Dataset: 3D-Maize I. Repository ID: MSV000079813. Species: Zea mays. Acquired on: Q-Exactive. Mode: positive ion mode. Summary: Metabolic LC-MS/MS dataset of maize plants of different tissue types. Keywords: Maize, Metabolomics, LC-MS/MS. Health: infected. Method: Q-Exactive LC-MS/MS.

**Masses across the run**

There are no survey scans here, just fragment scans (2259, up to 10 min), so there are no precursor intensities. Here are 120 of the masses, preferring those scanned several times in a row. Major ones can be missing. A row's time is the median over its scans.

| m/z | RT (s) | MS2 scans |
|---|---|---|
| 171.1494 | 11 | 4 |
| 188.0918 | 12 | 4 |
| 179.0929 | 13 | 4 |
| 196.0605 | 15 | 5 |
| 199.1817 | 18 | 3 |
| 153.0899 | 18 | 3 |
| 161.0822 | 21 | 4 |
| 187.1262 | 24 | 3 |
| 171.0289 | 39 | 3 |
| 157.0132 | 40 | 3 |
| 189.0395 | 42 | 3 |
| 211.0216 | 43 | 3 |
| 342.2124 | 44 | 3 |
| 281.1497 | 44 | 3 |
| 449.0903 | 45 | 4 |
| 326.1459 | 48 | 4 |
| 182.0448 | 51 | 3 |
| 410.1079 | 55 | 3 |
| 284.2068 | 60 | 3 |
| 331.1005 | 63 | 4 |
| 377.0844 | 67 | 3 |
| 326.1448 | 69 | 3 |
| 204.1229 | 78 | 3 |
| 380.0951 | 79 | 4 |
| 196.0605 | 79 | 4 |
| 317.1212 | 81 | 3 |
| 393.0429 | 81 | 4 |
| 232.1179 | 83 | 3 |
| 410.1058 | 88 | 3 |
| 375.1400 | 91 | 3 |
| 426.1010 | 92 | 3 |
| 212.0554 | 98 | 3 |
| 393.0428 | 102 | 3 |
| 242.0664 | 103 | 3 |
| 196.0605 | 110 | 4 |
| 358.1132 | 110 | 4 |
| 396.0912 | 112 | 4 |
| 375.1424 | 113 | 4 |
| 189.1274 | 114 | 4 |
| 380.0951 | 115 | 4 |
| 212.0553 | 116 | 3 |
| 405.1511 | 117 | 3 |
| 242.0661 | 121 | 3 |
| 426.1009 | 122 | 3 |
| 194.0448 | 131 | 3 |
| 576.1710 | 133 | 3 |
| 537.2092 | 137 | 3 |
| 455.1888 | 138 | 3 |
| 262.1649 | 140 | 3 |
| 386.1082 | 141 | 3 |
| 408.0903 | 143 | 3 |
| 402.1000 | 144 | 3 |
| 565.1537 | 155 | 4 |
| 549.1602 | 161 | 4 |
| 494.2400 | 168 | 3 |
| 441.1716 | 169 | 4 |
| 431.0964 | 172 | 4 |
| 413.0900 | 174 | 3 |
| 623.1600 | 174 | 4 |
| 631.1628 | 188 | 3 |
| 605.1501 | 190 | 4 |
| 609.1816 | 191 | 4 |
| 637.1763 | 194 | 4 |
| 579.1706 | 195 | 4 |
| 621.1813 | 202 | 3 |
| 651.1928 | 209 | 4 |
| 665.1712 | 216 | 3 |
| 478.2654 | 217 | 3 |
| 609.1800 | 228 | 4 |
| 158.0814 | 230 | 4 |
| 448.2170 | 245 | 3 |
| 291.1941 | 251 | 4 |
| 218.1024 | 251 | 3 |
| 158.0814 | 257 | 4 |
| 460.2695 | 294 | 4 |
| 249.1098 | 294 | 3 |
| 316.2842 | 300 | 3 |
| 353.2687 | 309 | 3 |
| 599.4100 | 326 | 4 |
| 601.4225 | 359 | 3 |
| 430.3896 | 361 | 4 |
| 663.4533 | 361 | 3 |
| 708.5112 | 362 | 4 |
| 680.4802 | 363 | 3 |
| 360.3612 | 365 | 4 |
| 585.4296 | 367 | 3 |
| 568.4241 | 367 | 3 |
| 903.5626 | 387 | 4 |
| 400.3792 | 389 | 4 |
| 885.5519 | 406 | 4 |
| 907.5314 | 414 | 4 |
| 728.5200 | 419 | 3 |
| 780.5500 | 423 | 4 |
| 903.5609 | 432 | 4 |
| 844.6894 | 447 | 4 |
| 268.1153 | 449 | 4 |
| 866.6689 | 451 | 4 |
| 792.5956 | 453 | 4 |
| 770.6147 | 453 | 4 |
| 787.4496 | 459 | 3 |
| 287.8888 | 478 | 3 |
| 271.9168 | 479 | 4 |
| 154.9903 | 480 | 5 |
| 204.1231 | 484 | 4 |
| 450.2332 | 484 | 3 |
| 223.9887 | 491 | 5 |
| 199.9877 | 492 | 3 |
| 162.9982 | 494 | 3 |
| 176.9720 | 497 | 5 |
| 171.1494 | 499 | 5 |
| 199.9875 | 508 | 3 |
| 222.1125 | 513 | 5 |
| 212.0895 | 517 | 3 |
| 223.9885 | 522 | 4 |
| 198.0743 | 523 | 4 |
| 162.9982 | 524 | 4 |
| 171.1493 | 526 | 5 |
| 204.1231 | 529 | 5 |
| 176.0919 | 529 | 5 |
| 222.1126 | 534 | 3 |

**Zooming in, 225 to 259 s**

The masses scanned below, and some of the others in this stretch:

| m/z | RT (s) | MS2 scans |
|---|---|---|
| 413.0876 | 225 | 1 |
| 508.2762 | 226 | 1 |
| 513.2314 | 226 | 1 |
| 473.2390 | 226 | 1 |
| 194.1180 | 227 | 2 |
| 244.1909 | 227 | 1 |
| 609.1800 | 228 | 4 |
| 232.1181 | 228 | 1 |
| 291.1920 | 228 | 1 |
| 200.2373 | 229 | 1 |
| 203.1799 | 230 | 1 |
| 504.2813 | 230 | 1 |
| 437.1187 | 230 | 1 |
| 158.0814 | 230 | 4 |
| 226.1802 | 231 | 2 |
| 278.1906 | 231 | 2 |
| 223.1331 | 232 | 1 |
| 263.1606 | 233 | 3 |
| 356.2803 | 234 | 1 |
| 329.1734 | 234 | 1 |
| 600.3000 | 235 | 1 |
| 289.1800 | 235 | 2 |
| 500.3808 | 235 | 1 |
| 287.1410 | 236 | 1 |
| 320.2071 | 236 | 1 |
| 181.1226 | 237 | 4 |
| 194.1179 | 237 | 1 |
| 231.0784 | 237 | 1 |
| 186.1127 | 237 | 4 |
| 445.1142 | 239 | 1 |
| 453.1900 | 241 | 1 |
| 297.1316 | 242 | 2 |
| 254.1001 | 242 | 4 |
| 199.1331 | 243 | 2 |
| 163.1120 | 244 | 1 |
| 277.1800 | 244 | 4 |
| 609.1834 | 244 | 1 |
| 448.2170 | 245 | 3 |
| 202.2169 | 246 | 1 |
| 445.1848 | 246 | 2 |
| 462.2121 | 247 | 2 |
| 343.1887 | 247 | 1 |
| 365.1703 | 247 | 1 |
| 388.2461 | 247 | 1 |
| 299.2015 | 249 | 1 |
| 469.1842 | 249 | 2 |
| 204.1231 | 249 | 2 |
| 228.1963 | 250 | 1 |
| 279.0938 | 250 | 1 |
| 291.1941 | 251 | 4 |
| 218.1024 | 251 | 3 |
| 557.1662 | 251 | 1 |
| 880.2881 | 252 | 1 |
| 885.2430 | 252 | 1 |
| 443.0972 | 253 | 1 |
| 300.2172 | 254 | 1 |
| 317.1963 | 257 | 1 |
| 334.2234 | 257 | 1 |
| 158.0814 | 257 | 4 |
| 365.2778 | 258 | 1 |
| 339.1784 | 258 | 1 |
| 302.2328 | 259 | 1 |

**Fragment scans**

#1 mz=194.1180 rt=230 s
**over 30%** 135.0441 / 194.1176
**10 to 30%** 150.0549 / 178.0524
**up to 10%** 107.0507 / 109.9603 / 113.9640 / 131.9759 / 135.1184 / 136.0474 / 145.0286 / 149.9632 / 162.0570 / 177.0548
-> C11H16NO2+; most likely C11H15NO2 as [M+H]+. No structure assigned. Estimated probability 0.71.
Peaks: m/z 194.1176 C11H16NO2+ (precursor); m/z 150.0549 C8H8NO2+ (loss of C3H8); m/z 135.0441 C8H7O2+ (loss of C3H9N)

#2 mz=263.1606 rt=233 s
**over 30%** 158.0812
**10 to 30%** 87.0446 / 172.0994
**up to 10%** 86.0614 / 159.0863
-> Best ion formula, uncertain: C11H23N2O5+. Estimated probability 0.80.
Peaks: m/z 172.0994 C11H12N2+•; m/z 158.0812 C7H12NO3+; m/z 87.0446 C4H7O2+
Chance of each structure: 0.06 NCCOCCOCCNC(=O)CCCC(=O)O as [M+H]+; 0.06 2-(butanoylamino)-5-ethoxy-5-oxopentanoic acid, CCCC(=O)NC(CCC(=O)OCC)C(=O)O as [M+NH4]+; 0.88 none of these

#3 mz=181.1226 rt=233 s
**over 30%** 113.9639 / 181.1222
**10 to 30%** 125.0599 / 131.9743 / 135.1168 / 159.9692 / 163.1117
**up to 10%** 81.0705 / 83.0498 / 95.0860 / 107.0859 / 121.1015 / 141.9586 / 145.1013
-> C11H17O2+; most likely C11H16O2 as [M+H]+. No structure assigned. Estimated probability 0.91.
Peaks: m/z 181.1222 C11H17O2+ (precursor); m/z 163.1117 C11H15O+ (loss of H2O); m/z 145.1013 C11H13+ (loss of 2 H2O); m/z 135.1168 C10H15+ (loss of CH2O2); m/z 125.0599 C7H9O2+ (loss of C4H8); m/z 121.1015 C9H13+ (loss of C2H4O2); m/z 107.0859 C8H11+ (loss of C3H6O2); m/z 95.0860 C7H11+ (loss of C4H6O2); m/z 83.0498 C5H7O+ (loss of C6H10O); m/z 81.0705 C6H9+

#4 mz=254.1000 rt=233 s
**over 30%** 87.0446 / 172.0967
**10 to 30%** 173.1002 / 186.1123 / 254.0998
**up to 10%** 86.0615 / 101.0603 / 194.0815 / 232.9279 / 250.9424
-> Tentatively 2-[acetyl(2-acetyloxyethyl)amino]ethyl acetate, CC(=O)OCCN(CCOC(C)=O)C(C)=O (C10H17NO5, [M+Na]+). Estimated probability 0.63. Class: Carboxylic acids and derivatives.
Peaks: m/z 254.0998 C10H17NNaO5+ (precursor); m/z 194.0815 C10H12NO3+; m/z 186.1123 C9H16NO3+ (loss of CHNaO2); m/z 172.0967 C8H14NO3+ (loss of C2H3NaO2); m/z 101.0603 C5H9O2+; m/z 87.0446 C4H7O2+
Chance of each structure for C10H17NO5 [M+Na]+: 0.63 2-[acetyl(2-acetyloxyethyl)amino]ethyl acetate, CC(=O)OCCN(CCOC(C)=O)C(C)=O; 0.37 none of these

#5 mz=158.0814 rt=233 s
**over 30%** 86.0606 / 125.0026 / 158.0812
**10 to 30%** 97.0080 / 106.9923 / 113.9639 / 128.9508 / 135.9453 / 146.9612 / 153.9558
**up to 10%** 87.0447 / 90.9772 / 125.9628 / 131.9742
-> Best ion formula, uncertain: C7H12NO3+. Another ion of the same compound would help confirm this.

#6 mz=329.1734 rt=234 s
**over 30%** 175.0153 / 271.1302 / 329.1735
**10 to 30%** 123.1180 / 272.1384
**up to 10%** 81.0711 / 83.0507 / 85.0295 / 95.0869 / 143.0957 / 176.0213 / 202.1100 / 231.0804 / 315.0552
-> Small ions: 123.1180 C9H15+, 85.0295 C4H5O2+. Tentative formulas, best first: C13H30O7P+ 0.17.

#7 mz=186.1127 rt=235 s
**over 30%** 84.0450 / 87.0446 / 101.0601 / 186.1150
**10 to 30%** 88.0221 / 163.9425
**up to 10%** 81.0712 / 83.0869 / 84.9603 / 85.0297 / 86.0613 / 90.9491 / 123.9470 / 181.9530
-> Best ion formula, uncertain: C9H16NO3+. Estimated probability 0.78.
Peaks: m/z 186.1150 C9H16NO3+ (precursor); m/z 101.0601 C5H9O2+ (loss of C4H7NO); m/z 87.0446 C4H7O2+ (loss of C5H9NO); m/z 84.0450 C4H6NO+

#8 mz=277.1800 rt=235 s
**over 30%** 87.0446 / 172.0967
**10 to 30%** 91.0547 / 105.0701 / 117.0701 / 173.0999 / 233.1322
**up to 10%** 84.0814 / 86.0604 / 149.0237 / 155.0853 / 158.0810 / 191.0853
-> Small ions: 117.0701 C9H9+, 105.0701 C8H9+, 91.0547 C7H7+, 87.0446 C4H7O2+. Possible markers: 91.0547 (benzyl or tropylium).

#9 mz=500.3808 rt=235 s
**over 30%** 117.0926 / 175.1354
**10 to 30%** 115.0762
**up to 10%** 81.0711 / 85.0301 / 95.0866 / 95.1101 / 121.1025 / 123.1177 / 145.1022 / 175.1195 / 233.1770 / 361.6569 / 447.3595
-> Best ion formula, uncertain: C24H54NO9+. This scan alone may not settle the call. Much of the strong signal is not assigned to this ion.

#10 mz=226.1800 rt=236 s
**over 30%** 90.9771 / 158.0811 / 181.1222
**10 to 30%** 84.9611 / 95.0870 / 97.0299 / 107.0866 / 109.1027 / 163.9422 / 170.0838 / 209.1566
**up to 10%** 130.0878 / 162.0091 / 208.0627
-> Composition C13H24NO2+; not identified further. This scan alone may not settle the call. Much of the strong signal is not assigned to this ion.

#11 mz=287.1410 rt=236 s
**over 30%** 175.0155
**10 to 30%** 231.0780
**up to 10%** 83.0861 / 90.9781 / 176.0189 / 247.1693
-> Best ion formula, uncertain: C14H24O4P+. Estimated probability 0.64.
Peaks: m/z 231.0780 C10H16O4P+ (loss of C4H8); m/z 175.0155 C6H8O4P+; m/z 83.0861 C6H11+
Chance of each structure for C14H23O4P [M+H]+: 0.38 dibutyl phenyl phosphate, CCCCOP(=O)(OCCCC)Oc1ccccc1; 0.62 none of these

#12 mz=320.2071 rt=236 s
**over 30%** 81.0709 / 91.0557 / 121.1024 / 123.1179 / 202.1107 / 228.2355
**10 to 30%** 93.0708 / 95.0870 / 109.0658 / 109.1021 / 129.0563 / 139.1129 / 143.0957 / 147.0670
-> Best ion formula, uncertain: C15H30NO6+. This spectrum alone may not be enough to confirm it.

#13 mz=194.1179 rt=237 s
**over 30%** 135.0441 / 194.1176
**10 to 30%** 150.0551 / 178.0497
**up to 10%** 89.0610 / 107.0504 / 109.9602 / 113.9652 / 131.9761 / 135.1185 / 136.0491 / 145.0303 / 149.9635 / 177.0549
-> C11H16NO2+; most likely C11H15NO2 as [M+H]+. No structure assigned. Estimated probability 0.72.
Peaks: m/z 194.1176 C11H16NO2+ (precursor); m/z 150.0551 C8H8NO2+ (loss of C3H8); m/z 135.0441 C8H7O2+ (loss of C3H9N); m/z 107.0504 C7H7O+ (loss of C4H9NO)

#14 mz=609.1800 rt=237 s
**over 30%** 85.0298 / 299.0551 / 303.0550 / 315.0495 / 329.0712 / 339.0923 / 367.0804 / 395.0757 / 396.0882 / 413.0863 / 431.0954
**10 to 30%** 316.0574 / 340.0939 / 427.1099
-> Composition C28H33O15+; not identified further. Estimated probability 0.99. Class: Flavonoids.
Peaks: m/z 427.1099 C15H23O14+; m/z 413.0863 C21H17O9+; m/z 367.0804 C20H15O7+; m/z 339.0923 C12H19O11+; m/z 329.0712 C10H17O12+; m/z 316.0574 C16H12O7+•; m/z 315.0495 C16H11O7+; m/z 303.0550 C8H15O12+; m/z 299.0551 C16H11O6+

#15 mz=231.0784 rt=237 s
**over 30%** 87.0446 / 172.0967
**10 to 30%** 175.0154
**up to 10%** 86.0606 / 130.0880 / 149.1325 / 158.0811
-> Neutral losses: C4H8 to 175.0154. Small ions: 87.0446 C4H7O2+, 86.0606 C4H8NO+.

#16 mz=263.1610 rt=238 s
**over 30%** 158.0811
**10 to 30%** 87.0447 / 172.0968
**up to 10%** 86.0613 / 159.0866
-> Best ion formula, uncertain: C11H23N2O5+. Estimated probability 0.80.
Peaks: m/z 172.0968 C8H14NO3+ (loss of C3H9NO2); m/z 158.0811 C7H12NO3+; m/z 87.0447 C4H7O2+
Chance of each structure: 0.06 NCCOCCOCCNC(=O)CCCC(=O)O as [M+H]+; 0.06 2-(butanoylamino)-5-ethoxy-5-oxopentanoic acid, CCCC(=O)NC(CCC(=O)OCC)C(=O)O as [M+NH4]+; 0.88 none of these

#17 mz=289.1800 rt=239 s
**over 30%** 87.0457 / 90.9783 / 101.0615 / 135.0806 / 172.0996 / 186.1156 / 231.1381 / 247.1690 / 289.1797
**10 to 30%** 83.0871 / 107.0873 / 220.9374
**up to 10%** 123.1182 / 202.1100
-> Best ion formula, uncertain: C18H25O3+. This spectrum alone may not be enough to confirm it. Much of the strong signal is not assigned to this ion.

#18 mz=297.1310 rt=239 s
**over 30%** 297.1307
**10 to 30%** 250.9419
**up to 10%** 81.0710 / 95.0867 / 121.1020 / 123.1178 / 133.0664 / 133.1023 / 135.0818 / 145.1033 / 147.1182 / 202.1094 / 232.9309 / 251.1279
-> Best ion formula, uncertain: C13H22NaO6+. This spectrum alone may not be enough to confirm it.

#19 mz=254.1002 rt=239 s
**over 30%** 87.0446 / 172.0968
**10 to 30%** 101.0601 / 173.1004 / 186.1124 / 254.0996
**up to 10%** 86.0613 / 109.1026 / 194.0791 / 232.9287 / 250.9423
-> Tentatively 2-[acetyl(2-acetyloxyethyl)amino]ethyl acetate, CC(=O)OCCN(CCOC(C)=O)C(C)=O (C10H17NO5, [M+Na]+). Estimated probability 0.64. Class: Carboxylic acids and derivatives.
Peaks: m/z 254.0996 C10H17NNaO5+ (precursor); m/z 194.0791 C8H13NNaO3+ (loss of C2H4O2); m/z 186.1124 C9H16NO3+ (loss of CHNaO2); m/z 172.0968 C8H14NO3+ (loss of C2H3NaO2); m/z 101.0601 C5H9O2+; m/z 87.0446 C4H7O2+
Chance of each structure for C10H17NO5 [M+Na]+: 0.64 2-[acetyl(2-acetyloxyethyl)amino]ethyl acetate, CC(=O)OCCN(CCOC(C)=O)C(C)=O; 0.36 none of these

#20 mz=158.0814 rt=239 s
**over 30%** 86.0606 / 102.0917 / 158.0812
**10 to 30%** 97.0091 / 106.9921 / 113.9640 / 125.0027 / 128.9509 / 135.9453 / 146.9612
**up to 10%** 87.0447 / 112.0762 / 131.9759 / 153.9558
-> Best ion formula, uncertain: C7H12NO3+. Another ion of the same compound would help confirm this.

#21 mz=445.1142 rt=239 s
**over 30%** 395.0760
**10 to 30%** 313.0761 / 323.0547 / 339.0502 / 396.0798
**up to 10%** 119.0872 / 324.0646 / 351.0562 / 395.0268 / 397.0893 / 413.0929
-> Best ion formula, uncertain: C22H21O10+. Estimated probability 0.68.
Peaks: m/z 395.0760 C21H15O8+; m/z 339.0502 C18H11O7+; m/z 323.0547 C18H11O6+

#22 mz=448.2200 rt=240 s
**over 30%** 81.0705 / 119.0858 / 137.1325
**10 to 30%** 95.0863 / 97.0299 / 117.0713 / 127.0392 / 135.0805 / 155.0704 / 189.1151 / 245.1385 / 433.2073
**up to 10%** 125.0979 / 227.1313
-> Best ion formula, uncertain: C20H34NO10+. This scan alone may not settle the call. Estimated probability 0.71.
Peaks: m/z 245.1385 C12H21O5+; m/z 189.1151 C12H15NO+•; m/z 155.0704 C8H11O3+; m/z 137.1325 C10H17+; m/z 135.0805 C9H11O+; m/z 127.0392 C6H7O3+; m/z 119.0858 C9H11+; m/z 95.0863 C7H11+; m/z 81.0705 C6H9+

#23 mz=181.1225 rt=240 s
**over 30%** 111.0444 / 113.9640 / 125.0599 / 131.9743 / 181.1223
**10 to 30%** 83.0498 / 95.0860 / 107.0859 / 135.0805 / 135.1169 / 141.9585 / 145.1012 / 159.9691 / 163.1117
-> C11H17O2+; most likely C11H16O2 as [M+H]+. No structure assigned. Estimated probability 0.76.
Peaks: m/z 181.1223 C11H17O2+ (precursor); m/z 163.1117 C11H15O+ (loss of H2O); m/z 145.1012 C11H13+ (loss of 2 H2O); m/z 135.1169 C10H15+ (loss of CH2O2); m/z 135.0805 C9H11O+ (loss of C2H6O); m/z 125.0599 C7H9O2+ (loss of C4H8); m/z 111.0444 C6H7O2+ (loss of C5H10); m/z 107.0859 C8H11+ (loss of C3H6O2); m/z 95.0860 C7H11+ (loss of C4H6O2); m/z 83.0498 C5H7O+ (loss of C6H10O)

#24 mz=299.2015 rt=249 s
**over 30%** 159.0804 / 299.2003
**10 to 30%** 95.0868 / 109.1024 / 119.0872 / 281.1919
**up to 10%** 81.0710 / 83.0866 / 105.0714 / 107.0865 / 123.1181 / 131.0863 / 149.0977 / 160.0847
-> C20H27O2+; most likely C20H26O2 as [M+H]+. No structure assigned. Estimated probability 0.85. Class: Prenol lipids.
Peaks: m/z 299.2003 C20H27O2+ (precursor); m/z 281.1919 C20H25O+ (loss of H2O); m/z 159.0804 C11H11O+; m/z 131.0863 C10H11+; m/z 123.1181 C9H15+; m/z 109.1024 C8H13+; m/z 107.0865 C8H11+; m/z 95.0868 C7H11+; m/z 83.0866 C6H11+; m/z 81.0710 C6H9+

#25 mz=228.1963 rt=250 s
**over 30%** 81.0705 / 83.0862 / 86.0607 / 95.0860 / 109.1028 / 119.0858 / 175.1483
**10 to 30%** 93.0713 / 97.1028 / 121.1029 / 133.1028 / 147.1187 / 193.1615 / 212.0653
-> C13H26NO2+; most likely C13H25NO2 as [M+H]+. No structure assigned. Estimated probability 0.91.
Peaks: m/z 175.1483 C13H19+ (loss of 2 H2O + NH3); m/z 119.0858 C9H11+; m/z 95.0860 C7H11+; m/z 86.0607 C4H8NO+; m/z 83.0862 C6H11+; m/z 81.0705 C6H9+
Chance of each structure for C13H25NO2 [M+H]+: 0.42 1-(heptan-2-ylamino)cyclopentane-1-carboxylic acid, CCCCCC(C)NC1(C(=O)O)CCCC1; 0.58 none of these

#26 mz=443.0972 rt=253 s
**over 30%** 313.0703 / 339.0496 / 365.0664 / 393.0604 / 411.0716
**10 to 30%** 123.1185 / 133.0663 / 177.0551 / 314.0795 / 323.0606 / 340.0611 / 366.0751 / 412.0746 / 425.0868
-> C22H19O10+; most likely C22H18O10 as [M+H]+. No structure assigned. Estimated probability 0.92.
Peaks: m/z 425.0868 C22H17O9+ (loss of H2O); m/z 411.0716 C21H15O9+ (loss of CH4O); m/z 393.0604 C21H13O8+; m/z 366.0751 C20H14O7+•; m/z 365.0664 C20H13O7+ (loss of C2H6O3); m/z 339.0496 C18H11O7+; m/z 314.0795 C17H14O6+•; m/z 313.0703 C17H13O6+; m/z 177.0551 C10H9O3+

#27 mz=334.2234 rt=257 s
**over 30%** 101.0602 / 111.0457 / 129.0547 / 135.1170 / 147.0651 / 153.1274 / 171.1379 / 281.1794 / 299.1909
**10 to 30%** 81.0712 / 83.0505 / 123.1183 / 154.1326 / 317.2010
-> C16H32NO6+; most likely C16H28O6 as [M+NH4]+. No structure assigned. Estimated probability 0.98.
Peaks: m/z 171.1379 C10H19O2+; m/z 153.1274 C10H17O+; m/z 147.0651 C6H11O4+; m/z 135.1170 C10H15+; m/z 129.0547 C6H9O3+; m/z 101.0602 C5H9O2+
Chance of each structure for C16H28O6 [M+NH4]+: 0.17 O=C(O)CCCCCCCCCOC(=O)CCCCC(=O)O (in silico); 0.83 none of these

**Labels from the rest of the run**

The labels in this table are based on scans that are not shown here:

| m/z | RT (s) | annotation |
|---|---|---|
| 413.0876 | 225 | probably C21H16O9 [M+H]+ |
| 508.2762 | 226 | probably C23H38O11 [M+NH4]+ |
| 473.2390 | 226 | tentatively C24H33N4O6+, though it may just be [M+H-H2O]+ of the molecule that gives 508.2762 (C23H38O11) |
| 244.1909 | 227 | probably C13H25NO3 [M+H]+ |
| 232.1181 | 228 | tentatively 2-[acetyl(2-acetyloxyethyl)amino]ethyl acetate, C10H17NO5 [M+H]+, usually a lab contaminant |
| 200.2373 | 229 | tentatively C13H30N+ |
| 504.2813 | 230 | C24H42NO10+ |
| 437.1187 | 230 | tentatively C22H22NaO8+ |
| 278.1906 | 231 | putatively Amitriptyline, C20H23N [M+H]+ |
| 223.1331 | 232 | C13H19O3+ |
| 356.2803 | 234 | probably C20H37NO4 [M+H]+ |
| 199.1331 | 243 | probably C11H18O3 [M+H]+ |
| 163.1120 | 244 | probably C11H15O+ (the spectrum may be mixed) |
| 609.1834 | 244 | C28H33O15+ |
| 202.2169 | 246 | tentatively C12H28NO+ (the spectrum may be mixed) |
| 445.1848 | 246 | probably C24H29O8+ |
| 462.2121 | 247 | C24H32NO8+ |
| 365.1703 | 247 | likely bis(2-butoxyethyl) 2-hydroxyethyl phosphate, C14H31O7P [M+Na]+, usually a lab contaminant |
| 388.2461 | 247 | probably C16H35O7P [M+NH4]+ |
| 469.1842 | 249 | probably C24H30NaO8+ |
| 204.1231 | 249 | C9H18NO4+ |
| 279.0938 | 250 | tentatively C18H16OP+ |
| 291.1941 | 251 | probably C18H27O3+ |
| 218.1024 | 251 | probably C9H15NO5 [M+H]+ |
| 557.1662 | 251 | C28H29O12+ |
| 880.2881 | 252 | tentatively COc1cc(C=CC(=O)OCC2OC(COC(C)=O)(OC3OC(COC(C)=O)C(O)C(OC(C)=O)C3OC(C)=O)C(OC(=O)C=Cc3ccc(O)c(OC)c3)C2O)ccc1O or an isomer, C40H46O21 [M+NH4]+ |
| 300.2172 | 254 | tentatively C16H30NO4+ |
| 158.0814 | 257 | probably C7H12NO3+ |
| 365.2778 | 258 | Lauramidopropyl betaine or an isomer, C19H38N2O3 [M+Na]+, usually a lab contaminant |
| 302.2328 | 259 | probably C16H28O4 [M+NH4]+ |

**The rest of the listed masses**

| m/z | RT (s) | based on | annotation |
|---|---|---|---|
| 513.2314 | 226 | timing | probably [M+Na]+ of the molecule that gives 508.2762 (C23H38O11) |
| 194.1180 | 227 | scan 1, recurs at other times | probably C11H15NO2 [M+H]+ (perhaps background, or a peak's tail) |
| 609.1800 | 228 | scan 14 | C28H33O15+ |
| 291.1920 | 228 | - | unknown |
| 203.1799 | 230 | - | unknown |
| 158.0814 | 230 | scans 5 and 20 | tentatively C7H12NO3+ |
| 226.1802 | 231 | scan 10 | probably C13H24NO2+ (the spectrum may be mixed) |
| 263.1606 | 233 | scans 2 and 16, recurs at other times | tentatively C11H23N2O5+ (perhaps background, or a peak's tail) |
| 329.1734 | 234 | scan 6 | unknown |
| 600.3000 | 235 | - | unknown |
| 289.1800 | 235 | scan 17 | tentatively C18H25O3+ (the spectrum may be mixed) |
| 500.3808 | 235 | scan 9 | tentatively C24H54NO9+ (the spectrum may be mixed) |
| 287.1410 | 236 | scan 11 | tentatively C14H24O4P+ |
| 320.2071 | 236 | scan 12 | tentatively C15H30NO6+ |
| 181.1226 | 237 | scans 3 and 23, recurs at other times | probably C11H16O2 [M+H]+ (perhaps background, or a peak's tail) |
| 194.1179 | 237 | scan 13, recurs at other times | probably C11H15NO2 [M+H]+ (perhaps background, or a peak's tail) |
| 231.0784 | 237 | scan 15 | unknown |
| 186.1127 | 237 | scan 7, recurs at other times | tentatively C9H16NO3+ (perhaps background, or a peak's tail) |
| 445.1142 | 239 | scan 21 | tentatively C22H21O10+ |
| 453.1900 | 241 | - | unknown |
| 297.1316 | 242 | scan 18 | tentatively C13H22NaO6+ |
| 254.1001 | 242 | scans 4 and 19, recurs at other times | tentatively 2-[acetyl(2-acetyloxyethyl)amino]ethyl acetate, C10H17NO5 [M+Na]+, usually a lab contaminant (perhaps background, or a peak's tail) |
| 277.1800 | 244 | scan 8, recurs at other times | unknown (perhaps background, or a peak's tail) |
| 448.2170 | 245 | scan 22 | tentatively C20H34NO10+ |
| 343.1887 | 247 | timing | probably [M+H]+ of the molecule that gives 365.1703 (likely bis(2-butoxyethyl) 2-hydroxyethyl phosphate), usually a lab contaminant |
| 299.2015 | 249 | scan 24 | probably C20H26O2 [M+H]+ |
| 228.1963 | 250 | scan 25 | probably C13H25NO2 [M+H]+ |
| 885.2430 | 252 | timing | probably [M+Na]+ of the molecule that gives 880.2881 (C40H46O21) |
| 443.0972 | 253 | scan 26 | probably C22H18O10 [M+H]+ |
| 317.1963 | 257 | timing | probably [M+H]+ of the molecule that gives 334.2234 (C16H28O6) |
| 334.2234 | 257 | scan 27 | probably C16H28O6 [M+NH4]+ |
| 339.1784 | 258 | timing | probably [M+Na]+ of the molecule that gives 334.2234 (C16H28O6) |

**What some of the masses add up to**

- At 226 s, 2 masses probably come from one molecule, C23H38O11: 508.2762 [M+NH4]+ and 513.2314 [M+Na]+.
- At 247 s, 2 masses probably come from one molecule, likely bis(2-butoxyethyl) 2-hydroxyethyl phosphate (C14H31O7P), usually a lab contaminant: 365.1703 [M+Na]+ and 343.1887 [M+H]+.
- At 252 s, 2 masses probably come from one molecule, tentatively COc1cc(C=CC(=O)OCC2OC(COC(C)=O)(OC3OC(COC(C)=O)C(O)C(OC(C)=O)C3OC(C)=O)C(OC(=O)C=Cc3ccc(O)c(OC)c3)C2O)ccc1O or an isomer (C40H46O21): 880.2881 [M+NH4]+ and 885.2430 [M+Na]+.
- At 257 s, 3 masses probably come from one molecule, C16H28O6: 334.2234 [M+NH4]+, 317.1963 [M+H]+ and 339.1784 [M+Na]+.